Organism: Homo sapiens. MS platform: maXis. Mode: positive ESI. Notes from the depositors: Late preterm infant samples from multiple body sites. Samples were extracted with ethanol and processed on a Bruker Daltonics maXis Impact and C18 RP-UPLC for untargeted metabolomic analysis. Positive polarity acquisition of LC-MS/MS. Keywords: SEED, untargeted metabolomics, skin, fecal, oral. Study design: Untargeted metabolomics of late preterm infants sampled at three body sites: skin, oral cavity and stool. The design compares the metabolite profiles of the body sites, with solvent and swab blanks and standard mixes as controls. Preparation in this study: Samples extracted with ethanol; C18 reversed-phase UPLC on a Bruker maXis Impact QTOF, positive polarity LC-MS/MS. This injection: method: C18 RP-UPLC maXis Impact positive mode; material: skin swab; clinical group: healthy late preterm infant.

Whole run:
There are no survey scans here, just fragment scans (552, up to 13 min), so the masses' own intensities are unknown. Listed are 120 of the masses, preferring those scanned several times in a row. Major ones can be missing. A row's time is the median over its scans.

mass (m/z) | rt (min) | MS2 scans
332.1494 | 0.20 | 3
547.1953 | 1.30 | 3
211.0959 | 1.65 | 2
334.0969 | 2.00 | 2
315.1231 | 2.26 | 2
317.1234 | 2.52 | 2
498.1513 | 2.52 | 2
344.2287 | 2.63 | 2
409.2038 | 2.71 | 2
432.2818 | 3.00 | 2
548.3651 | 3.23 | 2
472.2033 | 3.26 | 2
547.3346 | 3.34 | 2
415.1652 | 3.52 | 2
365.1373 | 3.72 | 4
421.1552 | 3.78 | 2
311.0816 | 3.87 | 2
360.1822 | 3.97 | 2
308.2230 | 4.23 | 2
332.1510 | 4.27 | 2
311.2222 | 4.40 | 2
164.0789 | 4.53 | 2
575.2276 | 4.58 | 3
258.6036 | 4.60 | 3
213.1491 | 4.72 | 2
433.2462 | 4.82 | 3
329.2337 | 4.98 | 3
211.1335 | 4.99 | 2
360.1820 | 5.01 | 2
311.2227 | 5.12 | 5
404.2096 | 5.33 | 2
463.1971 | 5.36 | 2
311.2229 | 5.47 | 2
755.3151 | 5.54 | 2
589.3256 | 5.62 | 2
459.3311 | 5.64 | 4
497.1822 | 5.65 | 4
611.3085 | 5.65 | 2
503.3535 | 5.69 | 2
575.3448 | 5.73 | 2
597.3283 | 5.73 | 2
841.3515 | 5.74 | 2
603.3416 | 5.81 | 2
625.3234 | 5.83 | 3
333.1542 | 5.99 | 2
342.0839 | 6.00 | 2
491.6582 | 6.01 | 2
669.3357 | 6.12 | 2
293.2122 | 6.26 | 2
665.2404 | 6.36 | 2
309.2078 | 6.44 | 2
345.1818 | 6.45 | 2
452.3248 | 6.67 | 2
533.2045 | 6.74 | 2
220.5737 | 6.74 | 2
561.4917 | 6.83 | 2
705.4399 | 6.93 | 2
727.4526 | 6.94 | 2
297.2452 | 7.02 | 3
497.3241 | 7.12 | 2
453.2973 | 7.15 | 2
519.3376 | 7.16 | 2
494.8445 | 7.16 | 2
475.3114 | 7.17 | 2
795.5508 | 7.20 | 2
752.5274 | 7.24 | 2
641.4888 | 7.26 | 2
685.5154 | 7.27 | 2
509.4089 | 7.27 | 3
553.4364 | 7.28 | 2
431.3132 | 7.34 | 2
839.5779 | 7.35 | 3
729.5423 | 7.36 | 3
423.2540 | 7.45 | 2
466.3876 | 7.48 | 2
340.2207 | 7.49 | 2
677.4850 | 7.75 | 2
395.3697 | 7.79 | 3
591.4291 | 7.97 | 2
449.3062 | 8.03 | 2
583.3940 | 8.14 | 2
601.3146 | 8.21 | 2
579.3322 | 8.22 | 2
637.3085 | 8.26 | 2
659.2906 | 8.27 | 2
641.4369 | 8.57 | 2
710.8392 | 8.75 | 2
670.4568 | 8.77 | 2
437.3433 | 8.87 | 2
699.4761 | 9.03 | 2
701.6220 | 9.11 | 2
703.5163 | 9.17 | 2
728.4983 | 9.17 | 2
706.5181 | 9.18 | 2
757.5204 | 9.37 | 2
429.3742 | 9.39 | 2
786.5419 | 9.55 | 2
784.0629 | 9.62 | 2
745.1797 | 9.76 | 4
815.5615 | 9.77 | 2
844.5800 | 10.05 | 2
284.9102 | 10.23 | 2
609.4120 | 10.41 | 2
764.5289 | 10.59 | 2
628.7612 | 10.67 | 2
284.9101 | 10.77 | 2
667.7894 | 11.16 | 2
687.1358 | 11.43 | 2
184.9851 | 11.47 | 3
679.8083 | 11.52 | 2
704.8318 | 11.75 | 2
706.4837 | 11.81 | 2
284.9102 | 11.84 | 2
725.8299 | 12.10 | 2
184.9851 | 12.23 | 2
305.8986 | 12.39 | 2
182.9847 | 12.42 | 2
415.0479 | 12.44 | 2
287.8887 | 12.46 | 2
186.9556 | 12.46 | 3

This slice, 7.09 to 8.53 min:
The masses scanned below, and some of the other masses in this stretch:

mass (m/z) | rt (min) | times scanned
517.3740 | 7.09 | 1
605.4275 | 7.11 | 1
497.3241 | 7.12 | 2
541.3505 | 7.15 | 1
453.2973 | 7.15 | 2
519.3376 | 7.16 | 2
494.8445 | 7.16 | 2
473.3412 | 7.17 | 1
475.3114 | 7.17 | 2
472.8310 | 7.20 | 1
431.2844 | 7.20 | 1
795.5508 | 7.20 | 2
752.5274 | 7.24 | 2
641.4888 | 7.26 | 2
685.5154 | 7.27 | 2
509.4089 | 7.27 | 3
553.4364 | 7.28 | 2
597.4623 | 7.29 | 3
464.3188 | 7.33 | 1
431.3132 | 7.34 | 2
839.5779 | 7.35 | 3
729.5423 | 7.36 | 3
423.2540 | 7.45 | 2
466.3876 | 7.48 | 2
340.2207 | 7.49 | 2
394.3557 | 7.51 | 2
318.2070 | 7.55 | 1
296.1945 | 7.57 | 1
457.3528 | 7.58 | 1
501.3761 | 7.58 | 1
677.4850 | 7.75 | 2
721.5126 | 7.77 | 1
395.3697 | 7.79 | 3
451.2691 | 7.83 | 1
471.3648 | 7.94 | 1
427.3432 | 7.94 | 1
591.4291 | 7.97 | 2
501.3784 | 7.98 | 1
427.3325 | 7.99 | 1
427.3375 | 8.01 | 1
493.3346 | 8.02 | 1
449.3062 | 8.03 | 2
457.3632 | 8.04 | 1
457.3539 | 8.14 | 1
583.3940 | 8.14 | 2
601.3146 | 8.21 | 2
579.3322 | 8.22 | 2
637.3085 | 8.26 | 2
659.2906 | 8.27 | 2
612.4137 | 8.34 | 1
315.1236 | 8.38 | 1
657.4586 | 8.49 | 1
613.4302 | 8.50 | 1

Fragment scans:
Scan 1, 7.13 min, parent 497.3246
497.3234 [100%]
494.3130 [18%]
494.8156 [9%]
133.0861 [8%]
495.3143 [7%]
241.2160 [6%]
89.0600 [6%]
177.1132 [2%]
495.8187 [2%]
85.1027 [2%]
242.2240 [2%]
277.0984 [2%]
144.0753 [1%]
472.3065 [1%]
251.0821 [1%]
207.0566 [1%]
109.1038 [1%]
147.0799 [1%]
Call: Small ions: 144.0753 C5H10N3O2+, 89.0600 C4H9O2+, 85.1027 C6H13+. Commonly read as 89.0600 (polyethylene glycol unit), though other structures fit. No formula scored well. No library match.

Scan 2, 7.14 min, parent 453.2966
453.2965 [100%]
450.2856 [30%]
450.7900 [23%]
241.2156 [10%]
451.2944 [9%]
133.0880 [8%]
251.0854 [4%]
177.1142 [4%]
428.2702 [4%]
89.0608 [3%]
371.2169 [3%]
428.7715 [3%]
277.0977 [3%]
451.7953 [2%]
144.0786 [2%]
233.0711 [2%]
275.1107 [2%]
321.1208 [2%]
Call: Ion formula probably C27H42NaO4+. This ion alone may not settle the call.

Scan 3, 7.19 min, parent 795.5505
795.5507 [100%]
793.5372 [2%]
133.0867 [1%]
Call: Ion formula probably C39H80NaO14+. This ion alone may not settle the call.

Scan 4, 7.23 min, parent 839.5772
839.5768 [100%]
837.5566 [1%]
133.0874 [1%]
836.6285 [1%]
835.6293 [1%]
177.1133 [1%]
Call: Ion formula probably C41H84NaO15+. A better scan would help confirm this.

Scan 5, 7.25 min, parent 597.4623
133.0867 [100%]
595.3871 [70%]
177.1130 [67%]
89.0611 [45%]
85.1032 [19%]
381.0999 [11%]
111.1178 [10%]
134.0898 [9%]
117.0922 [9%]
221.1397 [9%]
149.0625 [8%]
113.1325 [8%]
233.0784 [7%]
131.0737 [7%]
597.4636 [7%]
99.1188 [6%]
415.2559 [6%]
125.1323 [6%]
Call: Small ions: 125.1323 C9H17+, 113.1325 C8H17+, 111.1178 C8H15+, 99.1188 C7H15+, 89.0611 C4H9O2+, 85.1032 C6H13+. Commonly read as 89.0611 (polyethylene glycol unit), though other structures fit. No formula scored well. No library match.

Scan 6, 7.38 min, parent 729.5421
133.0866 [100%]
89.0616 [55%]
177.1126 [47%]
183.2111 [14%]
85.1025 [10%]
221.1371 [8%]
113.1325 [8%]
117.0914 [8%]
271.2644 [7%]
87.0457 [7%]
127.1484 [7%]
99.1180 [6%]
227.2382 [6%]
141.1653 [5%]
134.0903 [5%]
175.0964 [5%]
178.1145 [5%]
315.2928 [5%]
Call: Ion formula probably C37H77O13+. This ion alone may not settle the call. Estimated probability 0.77.
Peak formulas, by exact mass:
- 315.2928 C19H39O3+
- 271.2644 C17H35O2+
- 227.2382 C15H31O+
- 221.1371 C10H21O5+
- 183.2111 C13H27+
- 177.1126 C8H17O4+
- 175.0964 C8H15O4+
- 141.1653 C10H21+
- 133.0866 C6H13O3+
- 127.1484 C9H19+
- 117.0914 C6H13O2+
- 113.1325 C8H17+
- 99.1180 C7H15+
- 89.0616 C4H9O2+
- 87.0457 C4H7O2+
- 85.1025 C6H13+

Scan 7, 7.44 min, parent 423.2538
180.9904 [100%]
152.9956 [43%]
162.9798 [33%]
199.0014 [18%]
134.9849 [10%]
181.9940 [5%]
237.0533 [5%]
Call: [M+H]+ of C20H39O7P; best candidate, uncertain: dibutyl 2-dibutoxyphosphorylbutanedioate, CCCCOC(=O)CC(C(=O)OCCCC)P(=O)(OCCCC)OCCCC. A better scan would help confirm this. Estimated probability 0.55.
Chance of each structure for C20H39O7P [M+H]+:
- dibutyl 2-dibutoxyphosphorylbutanedioate, CCCCOC(=O)CC(C(=O)OCCCC)P(=O)(OCCCC)OCCCC, p=0.55
- none of these, p=0.45
Peak formulas, by exact mass:
- 237.0533 C8H14O6P+
- 180.9904 C4H6O6P+
- 162.9798 C4H4O5P+
- 152.9956 C3H6O5P+
- 134.9849 C3H4O4P+

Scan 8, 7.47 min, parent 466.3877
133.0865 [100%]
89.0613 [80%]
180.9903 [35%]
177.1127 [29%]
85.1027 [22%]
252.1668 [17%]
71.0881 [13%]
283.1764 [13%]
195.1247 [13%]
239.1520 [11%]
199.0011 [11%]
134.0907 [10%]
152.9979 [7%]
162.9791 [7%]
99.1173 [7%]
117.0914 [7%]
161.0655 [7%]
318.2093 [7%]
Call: Small ions: 99.1173 C7H15+, 89.0613 C4H9O2+, 85.1027 C6H13+. Commonly read as 89.0613 (polyethylene glycol unit), though other structures fit. No formula scored well. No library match.

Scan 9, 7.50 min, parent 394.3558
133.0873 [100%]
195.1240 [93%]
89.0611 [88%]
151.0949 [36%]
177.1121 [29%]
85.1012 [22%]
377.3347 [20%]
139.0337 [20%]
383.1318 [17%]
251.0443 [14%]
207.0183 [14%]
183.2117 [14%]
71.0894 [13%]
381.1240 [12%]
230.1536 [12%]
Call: Tentatively 2-[2-[2-(2-tridecoxyethoxy)ethoxy]ethoxy]ethanol, CCCCCCCCCCCCCOCCOCCOCCOCCO or a related isomer (C21H44O5, [M+NH4]+). Estimated probability 0.61. Class: Organooxygen compounds.
Peak formulas, by exact mass:
- 195.1240 C8H19O5+
- 183.2117 C13H27+
- 151.0949 C6H15O4+
- 85.1012 C6H13+

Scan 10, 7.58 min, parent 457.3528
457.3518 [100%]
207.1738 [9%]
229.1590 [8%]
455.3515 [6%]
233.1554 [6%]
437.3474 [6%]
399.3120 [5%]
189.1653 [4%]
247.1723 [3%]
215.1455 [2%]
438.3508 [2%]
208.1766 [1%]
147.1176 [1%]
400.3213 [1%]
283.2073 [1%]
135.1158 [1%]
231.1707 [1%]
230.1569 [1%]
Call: Ion formula probably C24H50NaO6+. This ion alone may not settle the call.

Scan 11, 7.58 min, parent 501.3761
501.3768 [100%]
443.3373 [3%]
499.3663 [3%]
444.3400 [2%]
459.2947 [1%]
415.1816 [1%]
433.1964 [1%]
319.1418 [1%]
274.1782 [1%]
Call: Candidate ion formulas, none certain: C32H53O2S+ 0.19. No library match.

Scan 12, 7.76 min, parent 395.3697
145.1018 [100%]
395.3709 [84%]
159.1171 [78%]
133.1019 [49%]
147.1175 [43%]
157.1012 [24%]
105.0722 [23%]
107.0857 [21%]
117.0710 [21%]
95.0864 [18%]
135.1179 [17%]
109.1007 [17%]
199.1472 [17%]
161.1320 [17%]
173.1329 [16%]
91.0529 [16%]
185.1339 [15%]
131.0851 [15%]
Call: Likely formula C29H50O2 ([M+H-2H2O]+, ion C29H47+). Estimated probability 0.90. Class: Steroids and steroid derivatives.
Peak formulas, by exact mass:
- 395.3709 C29H47+ (precursor)
- 199.1472 C15H19+
- 185.1339 C14H17+
- 173.1329 C13H17+
- 161.1320 C12H17+
- 159.1171 C12H15+
- 157.1012 C12H13+
- 147.1175 C11H15+
- 145.1018 C11H13+
- 135.1179 C10H15+
- 133.1019 C10H13+
- 131.0851 C10H11+
- 117.0710 C9H9+
- 109.1007 C8H13+
- 107.0857 C8H11+
- 95.0864 C7H11+
- 91.0529 C7H7+

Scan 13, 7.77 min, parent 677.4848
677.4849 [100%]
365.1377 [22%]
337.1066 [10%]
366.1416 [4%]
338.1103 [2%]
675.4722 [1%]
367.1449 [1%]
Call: Ion formula probably C34H70NaO11+. This ion alone may not settle the call.

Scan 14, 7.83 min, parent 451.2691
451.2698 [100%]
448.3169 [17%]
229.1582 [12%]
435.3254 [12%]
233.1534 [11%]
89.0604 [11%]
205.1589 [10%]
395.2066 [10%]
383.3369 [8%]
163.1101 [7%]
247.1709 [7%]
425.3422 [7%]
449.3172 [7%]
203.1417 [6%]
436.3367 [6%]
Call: Ion formula probably C23H40NaO7+. This ion alone may not settle the call. Estimated probability 0.72.
Peak formulas, by exact mass:
- 451.2698 C23H40NaO7+ (precursor)
- 395.2066 C19H32NaO7+
- 247.1709 C16H23O2+
- 89.0604 C4H9O2+

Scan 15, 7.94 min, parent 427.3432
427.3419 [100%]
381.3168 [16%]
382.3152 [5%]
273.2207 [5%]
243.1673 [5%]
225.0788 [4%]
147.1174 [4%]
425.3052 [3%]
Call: Candidate ion formulas, none certain: C26H43N4O+ 0.10. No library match.

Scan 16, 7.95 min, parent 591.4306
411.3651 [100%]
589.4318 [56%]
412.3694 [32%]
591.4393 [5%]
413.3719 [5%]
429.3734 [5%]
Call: Likely formula C35H58O7 ([M+H]+, ion C35H59O7+). A better scan would help confirm this. Estimated probability 0.88.
Chance of each structure for C35H58O7 [M+H]+:
- CCC(CCC(C)C1CCC2C3C(=O)C=C4CC(OC5OC(CO)C(O)C(O)C5O)CCC4(C)C3CCC12C)C(C)C, p=0.43
- none of these, p=0.57
Peak formulas, by exact mass:
- 429.3734 C29H49O2+
- 411.3651 C29H47O+

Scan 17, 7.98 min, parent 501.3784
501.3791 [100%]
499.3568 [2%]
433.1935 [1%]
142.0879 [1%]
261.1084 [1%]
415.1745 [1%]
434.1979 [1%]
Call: Ion formula probably C26H54NaO7+. This ion alone may not settle the call.

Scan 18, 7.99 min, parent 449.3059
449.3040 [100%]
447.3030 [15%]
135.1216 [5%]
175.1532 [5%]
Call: Ion formula probably C28H42NaO3+. This ion alone may not settle the call.

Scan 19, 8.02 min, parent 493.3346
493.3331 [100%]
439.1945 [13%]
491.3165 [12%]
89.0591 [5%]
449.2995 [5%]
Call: Ion formula probably C30H46NaO4+. This ion alone may not settle the call.

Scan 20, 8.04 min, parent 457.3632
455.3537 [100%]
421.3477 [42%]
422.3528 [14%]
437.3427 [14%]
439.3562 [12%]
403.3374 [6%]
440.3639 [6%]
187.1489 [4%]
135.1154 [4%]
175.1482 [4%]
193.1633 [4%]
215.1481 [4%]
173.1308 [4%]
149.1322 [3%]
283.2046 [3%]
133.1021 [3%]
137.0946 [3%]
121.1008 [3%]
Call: Ion formula probably C30H47O3+. What was isolated is the M+2 isotope of that ion. Estimated probability 0.72.

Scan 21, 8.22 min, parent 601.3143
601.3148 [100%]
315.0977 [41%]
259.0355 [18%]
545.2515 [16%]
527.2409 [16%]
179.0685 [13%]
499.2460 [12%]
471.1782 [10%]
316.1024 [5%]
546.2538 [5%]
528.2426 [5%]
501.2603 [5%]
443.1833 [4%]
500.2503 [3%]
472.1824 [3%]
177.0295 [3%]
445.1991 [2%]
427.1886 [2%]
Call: Likely formula C28H51O10P ([M+Na]+, ion C28H51NaO10P+). A better scan would help confirm this. Estimated probability 0.78.
Peak formulas, by exact mass:
- 601.3148 C28H51NaO10P+ (precursor)
- 545.2515 C24H43NaO10P+
- 527.2409 C24H41NaO9P+
- 471.1782 C20H33NaO9P+
- 443.1833 C19H33NaO8P+
- 427.1886 C19H33NaO7P+

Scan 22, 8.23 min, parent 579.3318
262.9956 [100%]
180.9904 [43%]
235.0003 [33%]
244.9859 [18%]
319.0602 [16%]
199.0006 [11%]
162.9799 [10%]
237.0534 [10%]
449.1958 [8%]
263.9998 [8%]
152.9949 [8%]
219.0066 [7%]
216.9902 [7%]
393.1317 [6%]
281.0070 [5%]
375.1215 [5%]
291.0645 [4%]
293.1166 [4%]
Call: Elutes with scan 21, and the two masses fit one molecule, C28H51O10P, as [M+Na]+ there and [M+H]+ here. That would make the ion C28H52O10P+.
Chance of each structure for C28H51O10P [M+H]+:
- CCCCOC(=O)CC(C(=O)OCCCC)P(=O)(OCCCC)C(CC(=O)OCCCC)C(=O)OCCCC (in silico), p=0.13
- none of these, p=0.87
Peak formulas, by exact mass:
- 449.1958 C20H34O9P+
- 393.1317 C16H26O9P+
- 244.9859 C8H6O7P+
- 216.9902 C7H6O6P+
- 180.9904 C4H6O6P+
- 162.9799 C4H4O5P+
- 152.9949 C3H6O5P+

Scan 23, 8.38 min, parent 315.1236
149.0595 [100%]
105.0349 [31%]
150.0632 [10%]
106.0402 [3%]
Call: Likely Diethylene glycol dibenzoate, O=C(OCCOCCOC(=O)c1ccccc1)c1ccccc1 or a close isomer (C18H18O5, [M+H]+). Estimated probability 0.89.
Chance of each structure for C18H18O5 [M+H]+:
- Diethylene glycol dibenzoate, O=C(OCCOCCOC(=O)c1ccccc1)c1ccccc1, p=0.42
- none of these, p=0.58
Peak formulas, by exact mass:
- 149.0595 C9H9O2+
- 105.0349 C7H5O+

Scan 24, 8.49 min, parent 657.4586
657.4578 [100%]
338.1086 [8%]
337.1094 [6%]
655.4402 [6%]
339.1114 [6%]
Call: Composition C34H66NaO10+; not identified further. This ion alone may not settle the call.

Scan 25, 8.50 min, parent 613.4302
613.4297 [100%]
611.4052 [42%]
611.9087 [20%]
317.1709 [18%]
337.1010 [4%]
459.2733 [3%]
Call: Composition C32H62NaO9+; not identified further. This ion alone may not settle the call.

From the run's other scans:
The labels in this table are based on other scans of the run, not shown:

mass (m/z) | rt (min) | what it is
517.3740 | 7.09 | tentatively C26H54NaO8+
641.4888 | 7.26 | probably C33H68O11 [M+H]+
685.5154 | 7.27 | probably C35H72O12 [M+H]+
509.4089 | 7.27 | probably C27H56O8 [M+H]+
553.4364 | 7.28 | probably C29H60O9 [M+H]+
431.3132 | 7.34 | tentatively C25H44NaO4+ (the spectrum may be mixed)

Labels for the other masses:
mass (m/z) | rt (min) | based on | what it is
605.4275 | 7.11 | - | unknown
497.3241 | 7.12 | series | probably a PEG-type polymer or detergent, one of a series 44.026 Da apart in neutral mass
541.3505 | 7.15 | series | probably a PEG-type polymer or detergent, one of a series 44.026 Da apart in neutral mass
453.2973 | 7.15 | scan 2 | tentatively C27H42NaO4+, in a PEG-type series, so probably a contaminant
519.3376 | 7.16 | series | probably a PEG-type polymer or detergent, one of a series 44.026 Da apart in neutral mass
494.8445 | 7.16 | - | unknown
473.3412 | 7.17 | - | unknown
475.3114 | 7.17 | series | probably a PEG-type polymer or detergent, one of a series 44.026 Da apart in neutral mass
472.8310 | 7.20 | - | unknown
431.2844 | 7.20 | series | probably a PEG-type polymer or detergent, one of a series 44.026 Da apart in neutral mass
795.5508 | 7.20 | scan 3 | tentatively C39H80NaO14+
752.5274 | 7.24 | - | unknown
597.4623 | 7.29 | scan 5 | unknown
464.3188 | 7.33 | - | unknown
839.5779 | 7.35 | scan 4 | tentatively C41H84NaO15+
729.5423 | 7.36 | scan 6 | tentatively C37H77O13+
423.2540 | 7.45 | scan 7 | tentatively dibutyl 2-dibutoxyphosphorylbutanedioate, C20H39O7P [M+H]+, usually a lab contaminant
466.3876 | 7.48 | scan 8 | unknown
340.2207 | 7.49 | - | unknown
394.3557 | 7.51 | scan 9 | tentatively 2-[2-[2-(2-tridecoxyethoxy)ethoxy]ethoxy]ethanol or an isomer, C21H44O5 [M+NH4]+, usually a lab contaminant
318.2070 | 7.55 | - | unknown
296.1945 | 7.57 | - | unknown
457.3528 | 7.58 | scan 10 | tentatively C24H50NaO6+
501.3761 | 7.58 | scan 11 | unknown
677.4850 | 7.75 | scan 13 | tentatively C34H70NaO11+
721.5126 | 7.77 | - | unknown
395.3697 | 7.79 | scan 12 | probably C29H50O2 [M+H-2H2O]+
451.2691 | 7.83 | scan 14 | tentatively C23H40NaO7+
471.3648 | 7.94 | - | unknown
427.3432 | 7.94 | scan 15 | unknown
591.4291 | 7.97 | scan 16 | probably C35H58O7 [M+H]+
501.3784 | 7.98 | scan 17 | tentatively C26H54NaO7+
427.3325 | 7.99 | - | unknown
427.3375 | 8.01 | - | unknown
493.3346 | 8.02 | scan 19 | tentatively C30H46NaO4+
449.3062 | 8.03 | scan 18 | tentatively C28H42NaO3+
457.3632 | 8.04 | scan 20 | perhaps an isotope peak of C30H47O3+
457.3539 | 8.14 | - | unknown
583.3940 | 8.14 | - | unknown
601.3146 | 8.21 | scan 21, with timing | probably [M+Na]+ of the molecule that gives 579.3322 (C28H51O10P)
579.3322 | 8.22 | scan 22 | probably C28H51O10P [M+H]+
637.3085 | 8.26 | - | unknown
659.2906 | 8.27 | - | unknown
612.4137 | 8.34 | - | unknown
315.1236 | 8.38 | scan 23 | likely Diethylene glycol dibenzoate or an isomer, C18H18O5 [M+H]+, usually a lab contaminant
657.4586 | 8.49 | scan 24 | probably C34H66NaO10+
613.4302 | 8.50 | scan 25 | probably C32H62NaO9+

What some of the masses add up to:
- At 8.22 min, 2 masses probably come from one molecule, C28H51O10P: 579.3322 [M+H]+ and 601.3146 [M+Na]+.